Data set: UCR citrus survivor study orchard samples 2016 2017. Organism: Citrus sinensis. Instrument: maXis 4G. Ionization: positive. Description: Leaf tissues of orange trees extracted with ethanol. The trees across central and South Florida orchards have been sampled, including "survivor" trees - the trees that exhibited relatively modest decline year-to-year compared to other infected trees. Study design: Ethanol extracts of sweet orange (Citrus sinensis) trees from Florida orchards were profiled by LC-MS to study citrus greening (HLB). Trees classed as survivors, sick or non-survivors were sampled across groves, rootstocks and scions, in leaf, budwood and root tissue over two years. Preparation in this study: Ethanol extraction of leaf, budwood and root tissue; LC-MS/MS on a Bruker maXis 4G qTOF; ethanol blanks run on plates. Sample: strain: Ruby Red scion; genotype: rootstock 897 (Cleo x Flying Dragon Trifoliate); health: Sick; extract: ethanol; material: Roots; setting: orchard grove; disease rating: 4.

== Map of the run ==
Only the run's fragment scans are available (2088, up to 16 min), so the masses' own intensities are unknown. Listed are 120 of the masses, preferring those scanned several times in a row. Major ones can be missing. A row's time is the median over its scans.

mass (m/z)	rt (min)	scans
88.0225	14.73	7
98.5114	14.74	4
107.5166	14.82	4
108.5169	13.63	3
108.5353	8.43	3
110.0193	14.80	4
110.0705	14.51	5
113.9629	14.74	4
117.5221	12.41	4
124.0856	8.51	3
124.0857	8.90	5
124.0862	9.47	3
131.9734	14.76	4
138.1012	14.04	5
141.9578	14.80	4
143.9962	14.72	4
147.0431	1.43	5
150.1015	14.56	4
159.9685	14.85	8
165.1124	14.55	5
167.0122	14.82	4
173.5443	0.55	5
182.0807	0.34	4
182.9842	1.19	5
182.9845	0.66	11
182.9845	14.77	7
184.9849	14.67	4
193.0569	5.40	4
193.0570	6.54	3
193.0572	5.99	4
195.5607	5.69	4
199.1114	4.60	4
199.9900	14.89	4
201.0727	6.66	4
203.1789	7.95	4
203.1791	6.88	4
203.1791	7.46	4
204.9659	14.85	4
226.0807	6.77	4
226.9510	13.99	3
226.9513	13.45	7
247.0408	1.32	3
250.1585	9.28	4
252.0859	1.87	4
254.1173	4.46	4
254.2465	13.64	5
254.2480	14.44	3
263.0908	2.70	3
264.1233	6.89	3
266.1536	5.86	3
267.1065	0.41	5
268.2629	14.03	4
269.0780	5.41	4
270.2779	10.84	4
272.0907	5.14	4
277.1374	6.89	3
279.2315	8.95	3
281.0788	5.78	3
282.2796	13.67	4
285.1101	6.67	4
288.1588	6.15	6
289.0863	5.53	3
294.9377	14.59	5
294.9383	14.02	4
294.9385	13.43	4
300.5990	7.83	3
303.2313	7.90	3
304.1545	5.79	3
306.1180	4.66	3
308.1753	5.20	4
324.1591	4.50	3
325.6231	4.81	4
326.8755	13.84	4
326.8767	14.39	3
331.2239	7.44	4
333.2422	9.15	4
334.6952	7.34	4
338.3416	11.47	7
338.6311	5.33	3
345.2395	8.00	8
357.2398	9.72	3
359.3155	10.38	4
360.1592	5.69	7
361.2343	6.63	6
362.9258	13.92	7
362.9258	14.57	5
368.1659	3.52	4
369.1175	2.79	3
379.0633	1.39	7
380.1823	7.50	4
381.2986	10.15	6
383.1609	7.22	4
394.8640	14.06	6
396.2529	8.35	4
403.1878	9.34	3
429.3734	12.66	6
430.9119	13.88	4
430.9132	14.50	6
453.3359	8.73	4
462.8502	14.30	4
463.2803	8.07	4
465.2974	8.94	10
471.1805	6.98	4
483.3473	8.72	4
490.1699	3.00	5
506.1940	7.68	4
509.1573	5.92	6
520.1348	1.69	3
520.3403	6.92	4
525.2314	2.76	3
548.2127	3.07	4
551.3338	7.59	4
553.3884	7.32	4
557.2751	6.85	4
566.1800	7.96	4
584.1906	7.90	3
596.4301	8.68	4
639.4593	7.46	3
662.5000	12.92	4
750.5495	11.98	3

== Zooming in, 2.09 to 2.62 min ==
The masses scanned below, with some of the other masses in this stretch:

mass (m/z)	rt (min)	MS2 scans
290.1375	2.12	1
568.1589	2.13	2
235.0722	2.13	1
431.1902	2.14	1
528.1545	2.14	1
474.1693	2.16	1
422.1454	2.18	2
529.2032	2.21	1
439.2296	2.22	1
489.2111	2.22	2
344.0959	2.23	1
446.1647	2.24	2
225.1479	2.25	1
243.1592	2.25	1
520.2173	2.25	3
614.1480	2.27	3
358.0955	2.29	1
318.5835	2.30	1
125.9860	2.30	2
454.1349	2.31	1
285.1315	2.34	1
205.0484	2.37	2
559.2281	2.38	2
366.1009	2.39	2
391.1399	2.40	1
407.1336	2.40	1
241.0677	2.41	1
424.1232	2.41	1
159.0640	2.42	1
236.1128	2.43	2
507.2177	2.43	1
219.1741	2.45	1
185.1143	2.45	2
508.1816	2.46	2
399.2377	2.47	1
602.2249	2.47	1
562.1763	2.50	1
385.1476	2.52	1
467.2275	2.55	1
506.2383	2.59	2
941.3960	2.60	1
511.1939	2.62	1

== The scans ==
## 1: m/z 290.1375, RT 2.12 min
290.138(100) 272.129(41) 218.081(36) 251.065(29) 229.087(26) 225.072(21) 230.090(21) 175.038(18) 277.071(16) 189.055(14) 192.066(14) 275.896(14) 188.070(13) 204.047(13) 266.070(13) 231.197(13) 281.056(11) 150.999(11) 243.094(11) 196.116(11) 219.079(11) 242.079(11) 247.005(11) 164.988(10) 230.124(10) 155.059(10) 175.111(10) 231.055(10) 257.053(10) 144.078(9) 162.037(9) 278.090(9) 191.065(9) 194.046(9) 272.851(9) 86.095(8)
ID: Best ion formula, uncertain: C16H20NO4+.

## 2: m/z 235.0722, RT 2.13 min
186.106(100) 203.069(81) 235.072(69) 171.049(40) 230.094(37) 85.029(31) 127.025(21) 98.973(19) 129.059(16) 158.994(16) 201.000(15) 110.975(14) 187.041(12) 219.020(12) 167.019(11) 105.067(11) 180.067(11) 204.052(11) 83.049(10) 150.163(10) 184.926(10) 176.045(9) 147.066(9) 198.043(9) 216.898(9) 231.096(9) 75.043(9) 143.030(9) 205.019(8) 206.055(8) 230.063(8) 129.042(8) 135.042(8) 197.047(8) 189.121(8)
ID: By mass alone: 85.029 C4H5O2+, 75.043 C3H7O2+.

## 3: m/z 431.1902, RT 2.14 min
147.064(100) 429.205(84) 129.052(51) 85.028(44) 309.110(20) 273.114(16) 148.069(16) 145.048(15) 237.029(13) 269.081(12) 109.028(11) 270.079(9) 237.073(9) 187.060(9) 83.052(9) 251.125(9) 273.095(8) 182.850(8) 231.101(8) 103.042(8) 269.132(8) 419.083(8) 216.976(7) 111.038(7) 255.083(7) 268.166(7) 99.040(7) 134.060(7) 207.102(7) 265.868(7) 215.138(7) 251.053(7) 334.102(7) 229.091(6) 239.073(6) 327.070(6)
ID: Best ion formula, uncertain: C20H31O10+. Some main peaks are unassigned, so the spectrum may be mixed.

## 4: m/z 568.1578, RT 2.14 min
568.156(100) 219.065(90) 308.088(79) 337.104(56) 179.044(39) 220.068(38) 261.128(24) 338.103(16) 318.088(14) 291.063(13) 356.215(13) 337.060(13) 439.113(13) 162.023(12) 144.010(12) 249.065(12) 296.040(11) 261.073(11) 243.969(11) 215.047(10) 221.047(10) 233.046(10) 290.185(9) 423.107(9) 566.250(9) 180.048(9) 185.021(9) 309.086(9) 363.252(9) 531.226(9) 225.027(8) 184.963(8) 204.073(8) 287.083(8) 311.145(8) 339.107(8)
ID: C24H30N3O11S+; most likely C24H29N3O11S as [M+H]+. No structure assigned. Class: Carboxylic acids and derivatives. This scan alone may not settle the call.
Possible structures for C24H29N3O11S [M+H]+ (probability): COc1cc2oc(=O)ccc2cc1C(SCC(NC(=O)CCC(N)C(=O)O)C(=O)NCC(=O)O)C(O)C(C)=O (0.08) | CC1(C)Oc2cc(O)c3ccc(=O)oc3c2C(SCC(NC(=O)CCC(N)C(=O)O)C(=O)NCC(=O)O)C1O (in silico) (0.06) | something else (0.86)
Peak formulas, by exact mass: 144.010 C5H6NO2S+ | 162.023 C5H8NO3S+ | 179.044 C8H7N2O3+ | 185.021 C3H9N2O5S+ | 219.065 C12H11O4+ | 221.047 C8H13O5S+ | 249.065 C15H9N2O2+ | 290.185 C16H24N3O2+ | 308.088 C13H14N3O6+ | 309.086 C17H13N2O4+ | 318.088 C15H16N3O3S+ | 337.060 C12H17O9S+ | 568.156 C24H30N3O11S+ (precursor)

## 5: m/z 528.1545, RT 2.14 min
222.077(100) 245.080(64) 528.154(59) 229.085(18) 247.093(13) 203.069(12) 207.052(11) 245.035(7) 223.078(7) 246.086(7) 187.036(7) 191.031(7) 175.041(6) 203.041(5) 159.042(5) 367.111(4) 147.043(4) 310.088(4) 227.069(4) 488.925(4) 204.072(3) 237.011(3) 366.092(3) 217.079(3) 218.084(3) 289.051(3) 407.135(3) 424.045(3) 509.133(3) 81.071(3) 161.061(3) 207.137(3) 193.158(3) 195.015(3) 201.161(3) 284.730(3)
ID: C23H30NO11S+; most likely C23H29NO11S as [M+H]+. No structure assigned. This scan alone may not settle the call.
Possible structures for C23H29NO11S [M+H]+ (probability): CC1(C)Oc2ccc3ccc(=O)oc3c2C(SCC(N)C(=O)O)C1OC1OC(CO)C(O)C(O)C1O (in silico) (0.14) | something else (0.86)
Peak formulas, by exact mass: 175.041 C7H11O3S+ | 203.069 C12H11O3+ | 222.077 C11H12NO4+ | 229.085 C14H13O3+ | 245.080 C14H13O4+ | 528.154 C23H30NO11S+ (precursor)

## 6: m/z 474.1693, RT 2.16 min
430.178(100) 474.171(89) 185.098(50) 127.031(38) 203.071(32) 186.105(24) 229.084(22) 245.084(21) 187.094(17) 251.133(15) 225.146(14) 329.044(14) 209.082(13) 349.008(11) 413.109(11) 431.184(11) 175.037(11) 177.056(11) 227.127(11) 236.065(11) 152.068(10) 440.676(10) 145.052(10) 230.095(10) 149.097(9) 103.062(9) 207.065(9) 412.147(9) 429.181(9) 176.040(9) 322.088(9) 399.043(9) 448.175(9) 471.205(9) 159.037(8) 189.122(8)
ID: Mass differences fit CO2 to 430.178. By mass alone: 149.097 C10H13O+.

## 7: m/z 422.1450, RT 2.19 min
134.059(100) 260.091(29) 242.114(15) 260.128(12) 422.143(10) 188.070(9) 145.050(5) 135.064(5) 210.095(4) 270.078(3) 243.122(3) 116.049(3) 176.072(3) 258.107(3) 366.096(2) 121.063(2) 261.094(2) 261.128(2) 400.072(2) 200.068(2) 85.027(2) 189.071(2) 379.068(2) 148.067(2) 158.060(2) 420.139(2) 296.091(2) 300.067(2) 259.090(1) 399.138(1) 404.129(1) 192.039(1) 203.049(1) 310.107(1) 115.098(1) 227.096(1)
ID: Best ion formula, uncertain: C20H24NO9+. This scan alone may not settle the call.
Peak formulas, by exact mass: 134.059 C8H8NO+ | 145.050 C6H9O4+ | 188.070 C11H10NO2+ | 260.091 C14H14NO4+ | 260.128 C15H18NO3+

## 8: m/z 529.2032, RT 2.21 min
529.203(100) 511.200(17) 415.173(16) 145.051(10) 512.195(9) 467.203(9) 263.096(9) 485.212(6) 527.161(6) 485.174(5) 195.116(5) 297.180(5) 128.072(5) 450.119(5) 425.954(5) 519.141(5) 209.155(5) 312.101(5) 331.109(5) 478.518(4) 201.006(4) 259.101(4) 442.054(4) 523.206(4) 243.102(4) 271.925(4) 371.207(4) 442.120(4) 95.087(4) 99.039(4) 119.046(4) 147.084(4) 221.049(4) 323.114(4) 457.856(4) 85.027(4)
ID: Best ion formula, uncertain: C26H34NaO10+.

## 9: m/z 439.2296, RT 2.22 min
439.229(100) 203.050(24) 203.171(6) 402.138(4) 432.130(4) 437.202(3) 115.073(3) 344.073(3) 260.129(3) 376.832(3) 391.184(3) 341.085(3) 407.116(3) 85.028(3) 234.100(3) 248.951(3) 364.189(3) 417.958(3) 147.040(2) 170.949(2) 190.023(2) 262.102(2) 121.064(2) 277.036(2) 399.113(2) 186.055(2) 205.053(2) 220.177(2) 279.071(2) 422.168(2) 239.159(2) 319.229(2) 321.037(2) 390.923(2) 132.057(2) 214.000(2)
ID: Best ion formula, uncertain: C21H36NaO8+.

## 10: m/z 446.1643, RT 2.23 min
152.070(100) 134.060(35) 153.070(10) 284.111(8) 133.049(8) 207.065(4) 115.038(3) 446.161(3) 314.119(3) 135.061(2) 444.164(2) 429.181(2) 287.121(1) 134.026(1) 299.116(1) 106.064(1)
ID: C19H28NO11+; most likely C19H27NO11 as [M+H]+. No structure assigned.
Possible structures for C19H27NO11 [M+H]+ (probability): Lucuminamide, NC(=O)C(OC1OC(COC2OCC(O)C(O)C2O)C(O)C(O)C1O)c1ccccc1 (0.07) | CNc1ccccc1C(=O)OC1OC(COC2OCC(O)C(O)C2O)C(O)C(O)C1O (in silico) (0.05) | CNc1ccccc1C(=O)OC1OC(COC2OCC(O)(CO)C2O)C(O)C(O)C1O (in silico) (0.03) | something else (0.85)
Peak formulas, by exact mass: 133.049 C5H9O4+ | 134.060 C8H8NO+ | 152.070 C8H10NO2+ | 284.111 C13H18NO6+ | 446.161 C19H28NO11+ (precursor)

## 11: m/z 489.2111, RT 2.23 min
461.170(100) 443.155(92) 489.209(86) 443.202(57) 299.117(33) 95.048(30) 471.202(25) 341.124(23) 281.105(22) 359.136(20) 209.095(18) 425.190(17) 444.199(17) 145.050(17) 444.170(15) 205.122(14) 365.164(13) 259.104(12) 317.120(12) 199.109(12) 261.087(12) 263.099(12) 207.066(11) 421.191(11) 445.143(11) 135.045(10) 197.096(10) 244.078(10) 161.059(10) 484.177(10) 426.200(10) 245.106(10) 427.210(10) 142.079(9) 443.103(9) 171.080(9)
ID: Best ion formula, uncertain: C26H33O9+. This scan alone may not settle the call. Some main peaks are unassigned, so the spectrum may be mixed.

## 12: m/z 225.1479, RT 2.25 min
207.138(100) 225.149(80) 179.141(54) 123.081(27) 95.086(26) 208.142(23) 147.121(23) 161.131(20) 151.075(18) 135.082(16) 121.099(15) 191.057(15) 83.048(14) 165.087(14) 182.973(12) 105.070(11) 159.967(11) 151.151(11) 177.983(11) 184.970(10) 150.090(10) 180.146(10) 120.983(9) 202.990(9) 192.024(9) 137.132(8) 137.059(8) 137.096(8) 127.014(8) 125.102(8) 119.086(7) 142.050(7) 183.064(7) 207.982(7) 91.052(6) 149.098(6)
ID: C13H21O3+; most likely C13H20O3 as [M+H]+. No structure assigned. This scan alone may not settle the call.
Possible structures for C13H20O3 [M+H]+ (probability): Cadopherone D, CCC(C)C1=C2C(=O)OCC2C(C)C(C)O1 (0.18) | CC(=O)C=CC12OC1(C)CC(O)CC2(C)C (0.09) | Cadopherone A, CCC(C)C1=C2C(=O)OC(C)C(C)C2CO1 (0.09) | something else (0.64)
Peak formulas, by exact mass: 83.048 C5H7O+ | 95.086 C7H11+ | 105.070 C8H9+ | 119.086 C9H11+ | 123.081 C8H11O+ | 137.059 C8H9O2+ | 137.096 C9H13O+ | 137.132 C10H17+ | 151.075 C9H11O2+ | 161.131 C12H17+ | 207.138 C13H19O2+ | 225.149 C13H21O3+ (precursor)

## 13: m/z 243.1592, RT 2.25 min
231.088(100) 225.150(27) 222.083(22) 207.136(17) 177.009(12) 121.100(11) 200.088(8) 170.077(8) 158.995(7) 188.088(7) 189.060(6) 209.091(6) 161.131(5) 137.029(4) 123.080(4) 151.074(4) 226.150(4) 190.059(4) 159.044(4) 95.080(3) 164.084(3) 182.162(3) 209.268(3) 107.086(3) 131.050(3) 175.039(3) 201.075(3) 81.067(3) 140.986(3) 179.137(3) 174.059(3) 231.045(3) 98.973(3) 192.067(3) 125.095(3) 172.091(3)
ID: Best ion formula, uncertain: C13H23O4+. This scan alone may not settle the call. Some main peaks are unassigned, so the spectrum may be mixed.

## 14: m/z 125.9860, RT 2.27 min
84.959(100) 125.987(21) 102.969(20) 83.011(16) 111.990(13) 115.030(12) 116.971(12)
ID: Probably not a sample metabolite as such: calcium adduct ion, CaC3H4NO2+.

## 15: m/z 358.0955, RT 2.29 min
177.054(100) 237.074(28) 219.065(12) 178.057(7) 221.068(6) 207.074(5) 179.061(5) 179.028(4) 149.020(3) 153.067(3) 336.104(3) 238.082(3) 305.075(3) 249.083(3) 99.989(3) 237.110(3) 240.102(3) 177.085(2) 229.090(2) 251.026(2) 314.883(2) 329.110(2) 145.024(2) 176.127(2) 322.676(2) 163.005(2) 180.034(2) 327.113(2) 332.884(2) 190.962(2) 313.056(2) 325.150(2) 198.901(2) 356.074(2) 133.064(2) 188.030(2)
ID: Best ion formula, uncertain: C15H20NO7S+.
Peak formulas, by exact mass: 177.054 C10H9O3+ | 219.065 C12H11O4+ | 237.074 C12H13O5+

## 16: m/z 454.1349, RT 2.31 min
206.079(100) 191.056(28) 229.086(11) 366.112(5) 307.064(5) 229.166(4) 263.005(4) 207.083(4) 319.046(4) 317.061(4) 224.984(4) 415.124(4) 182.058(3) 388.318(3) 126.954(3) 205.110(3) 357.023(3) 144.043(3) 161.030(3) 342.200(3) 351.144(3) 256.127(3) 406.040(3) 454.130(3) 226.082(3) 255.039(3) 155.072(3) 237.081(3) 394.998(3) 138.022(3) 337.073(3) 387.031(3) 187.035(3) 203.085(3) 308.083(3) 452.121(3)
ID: C20H24NO11+; most likely C20H23NO11 as [M+H]+. No structure assigned. This scan alone may not settle the call.
Possible structures for C20H23NO11 [M+H]+ (probability): COc1cc(=O)n(C)c2c(OC3OC(COC(=O)CC(=O)O)C(O)C(O)C3O)cccc12 (in silico) (0.10) | something else (0.90)
Peak formulas, by exact mass: 191.056 C7H11O6+ | 206.079 C11H12NO3+ | 229.086 C14H13O3+ | 307.064 C11H15O10+ | 319.046 C15H11O8+ | 454.130 C20H24NO11+ (precursor)

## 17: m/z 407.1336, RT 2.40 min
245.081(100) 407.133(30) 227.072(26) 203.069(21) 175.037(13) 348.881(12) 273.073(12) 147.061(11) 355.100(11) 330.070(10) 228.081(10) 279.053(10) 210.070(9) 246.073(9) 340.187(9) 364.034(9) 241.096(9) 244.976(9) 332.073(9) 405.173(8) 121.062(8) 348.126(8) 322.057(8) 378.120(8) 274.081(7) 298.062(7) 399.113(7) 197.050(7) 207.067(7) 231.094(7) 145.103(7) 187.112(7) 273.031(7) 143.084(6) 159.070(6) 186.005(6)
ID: Ion formula C20H23O9+; adduct and structure open.
Peak formulas, by exact mass: 143.084 C11H11+ | 175.037 C10H7O3+ | 187.112 C13H15O+ | 203.069 C12H11O3+ | 227.072 C14H11O3+ | 245.081 C14H13O4+ | 273.073 C15H13O5+ | 355.100 C16H19O9+ | 407.133 C20H23O9+ (precursor)

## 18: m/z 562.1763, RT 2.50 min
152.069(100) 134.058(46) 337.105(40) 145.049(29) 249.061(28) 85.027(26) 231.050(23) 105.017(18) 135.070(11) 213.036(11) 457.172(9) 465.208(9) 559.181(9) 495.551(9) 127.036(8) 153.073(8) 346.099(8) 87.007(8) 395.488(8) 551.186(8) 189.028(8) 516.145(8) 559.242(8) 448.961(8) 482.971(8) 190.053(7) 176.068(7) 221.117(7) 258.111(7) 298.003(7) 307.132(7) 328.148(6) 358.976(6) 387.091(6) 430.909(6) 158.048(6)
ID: Ion formula C23H32NO15+; adduct and structure open.
Peak formulas, by exact mass: 85.027 C4H5O2+ | 87.007 C3H3O3+ | 105.017 C3H5O4+ | 134.058 C8H8NO+ | 145.049 C6H9O4+ | 221.117 C13H17O3+ | 231.050 C9H11O7+ | 249.061 C9H13O8+ | 258.111 C15H16NO3+ | 298.003 C7H8NO12+ | 307.132 C20H19O3+ | 337.105 C20H17O5+ | 346.099 C10H20NO12+ | 387.091 C16H19O11+ | 457.172 C21H29O11+

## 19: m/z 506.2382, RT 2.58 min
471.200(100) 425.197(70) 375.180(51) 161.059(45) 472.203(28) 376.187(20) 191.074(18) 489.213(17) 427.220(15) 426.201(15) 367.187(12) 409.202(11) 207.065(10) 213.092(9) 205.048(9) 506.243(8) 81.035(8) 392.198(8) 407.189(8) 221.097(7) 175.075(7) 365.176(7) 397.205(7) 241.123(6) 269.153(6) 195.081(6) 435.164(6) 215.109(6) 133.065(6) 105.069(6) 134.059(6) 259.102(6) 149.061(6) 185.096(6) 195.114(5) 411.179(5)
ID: C26H36NO9+; most likely C26H32O9 as [M+NH4]+. No structure assigned.
Possible structures for C26H32O9 [M+NH4]+ (probability): Limonoate A-ring-lactone, CC1(C)OC2CC(=O)OCC23C1CC(=O)C1(C)C3CCC(C)(C(O)c2ccoc2)C12OC2C(=O)O (0.07) | CC1(C)OC(=O)CC(O)C2(C)C1CC(=O)C1(C)C2C(O)CC2(C)C(c3ccoc3)OC(=O)C3OC321 (0.04) | something else (0.89)
Peak formulas, by exact mass: 81.035 C5H5O+ | 105.069 C8H9+ | 133.065 C9H9O+ | 161.059 C10H9O2+ | 175.075 C11H11O2+ | 185.096 C13H13O+ | 195.081 C14H11O+ | 205.048 C11H9O4+ | 207.065 C11H11O4+ | 213.092 C14H13O2+ | 221.097 C16H13O+ | 241.123 C16H17O2+ | 259.102 C8H19O9+ | 269.153 C18H21O2+ | 365.176 C23H25O4+ | 367.187 C23H27O4+ | 375.180 C21H27O6+ | 409.202 C25H29O5+ | 411.179 C24H27O6+ | 425.197 C25H29O6+ | 435.164 C22H27O9+ | 471.200 C26H31O8+ | 489.213 C26H33O9+ | 506.243 C26H36NO9+ (precursor)

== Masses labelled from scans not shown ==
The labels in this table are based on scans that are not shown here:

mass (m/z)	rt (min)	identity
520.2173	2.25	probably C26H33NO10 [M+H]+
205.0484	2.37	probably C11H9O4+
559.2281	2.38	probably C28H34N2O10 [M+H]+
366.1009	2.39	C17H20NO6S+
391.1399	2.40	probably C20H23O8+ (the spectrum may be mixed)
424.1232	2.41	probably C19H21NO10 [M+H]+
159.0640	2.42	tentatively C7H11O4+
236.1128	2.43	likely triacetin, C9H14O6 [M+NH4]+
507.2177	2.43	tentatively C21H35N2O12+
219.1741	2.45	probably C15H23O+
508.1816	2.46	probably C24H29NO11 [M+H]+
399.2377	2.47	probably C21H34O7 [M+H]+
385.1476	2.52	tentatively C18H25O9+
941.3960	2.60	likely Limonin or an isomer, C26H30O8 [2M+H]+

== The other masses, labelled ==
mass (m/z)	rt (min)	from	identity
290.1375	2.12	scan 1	tentatively C16H20NO4+
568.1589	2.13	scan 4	probably C24H29N3O11S [M+H]+
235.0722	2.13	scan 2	unknown
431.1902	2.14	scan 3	tentatively C20H31O10+ (the spectrum may be mixed)
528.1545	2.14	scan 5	probably C23H29NO11S [M+H]+
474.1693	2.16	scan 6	unknown
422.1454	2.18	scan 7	tentatively C20H24NO9+
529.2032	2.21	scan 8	tentatively C26H34NaO10+
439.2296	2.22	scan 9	tentatively C21H36NaO8+
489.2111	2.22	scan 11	tentatively C26H33O9+ (the spectrum may be mixed)
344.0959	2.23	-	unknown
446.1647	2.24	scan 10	probably C19H27NO11 [M+H]+
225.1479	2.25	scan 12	probably C13H20O3 [M+H]+
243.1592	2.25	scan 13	tentatively C13H23O4+ (the spectrum may be mixed)
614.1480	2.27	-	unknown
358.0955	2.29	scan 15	tentatively C15H20NO7S+
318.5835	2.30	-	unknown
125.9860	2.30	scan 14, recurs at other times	probably a calcium adduct ion (perhaps background, or a peak's tail)
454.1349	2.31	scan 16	probably C20H23NO11 [M+H]+
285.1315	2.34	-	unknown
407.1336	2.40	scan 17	C20H23O9+
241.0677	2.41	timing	probably [M+Na]+ of the molecule that gives 236.1128 (likely triacetin)
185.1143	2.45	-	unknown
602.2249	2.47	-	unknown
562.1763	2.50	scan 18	C23H32NO15+
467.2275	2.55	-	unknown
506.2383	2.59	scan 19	probably C26H32O9 [M+NH4]+
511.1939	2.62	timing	probably [M+Na]+ of the molecule that gives 506.2383 (C26H32O9)

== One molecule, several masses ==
- At 2.43 min, 2 masses probably come from one molecule, likely triacetin (C9H14O6): 236.1128 [M+NH4]+ and 241.0677 [M+Na]+.
- At 2.59 min, 2 masses probably come from one molecule, C26H32O9: 506.2383 [M+NH4]+ and 511.1939 [M+Na]+.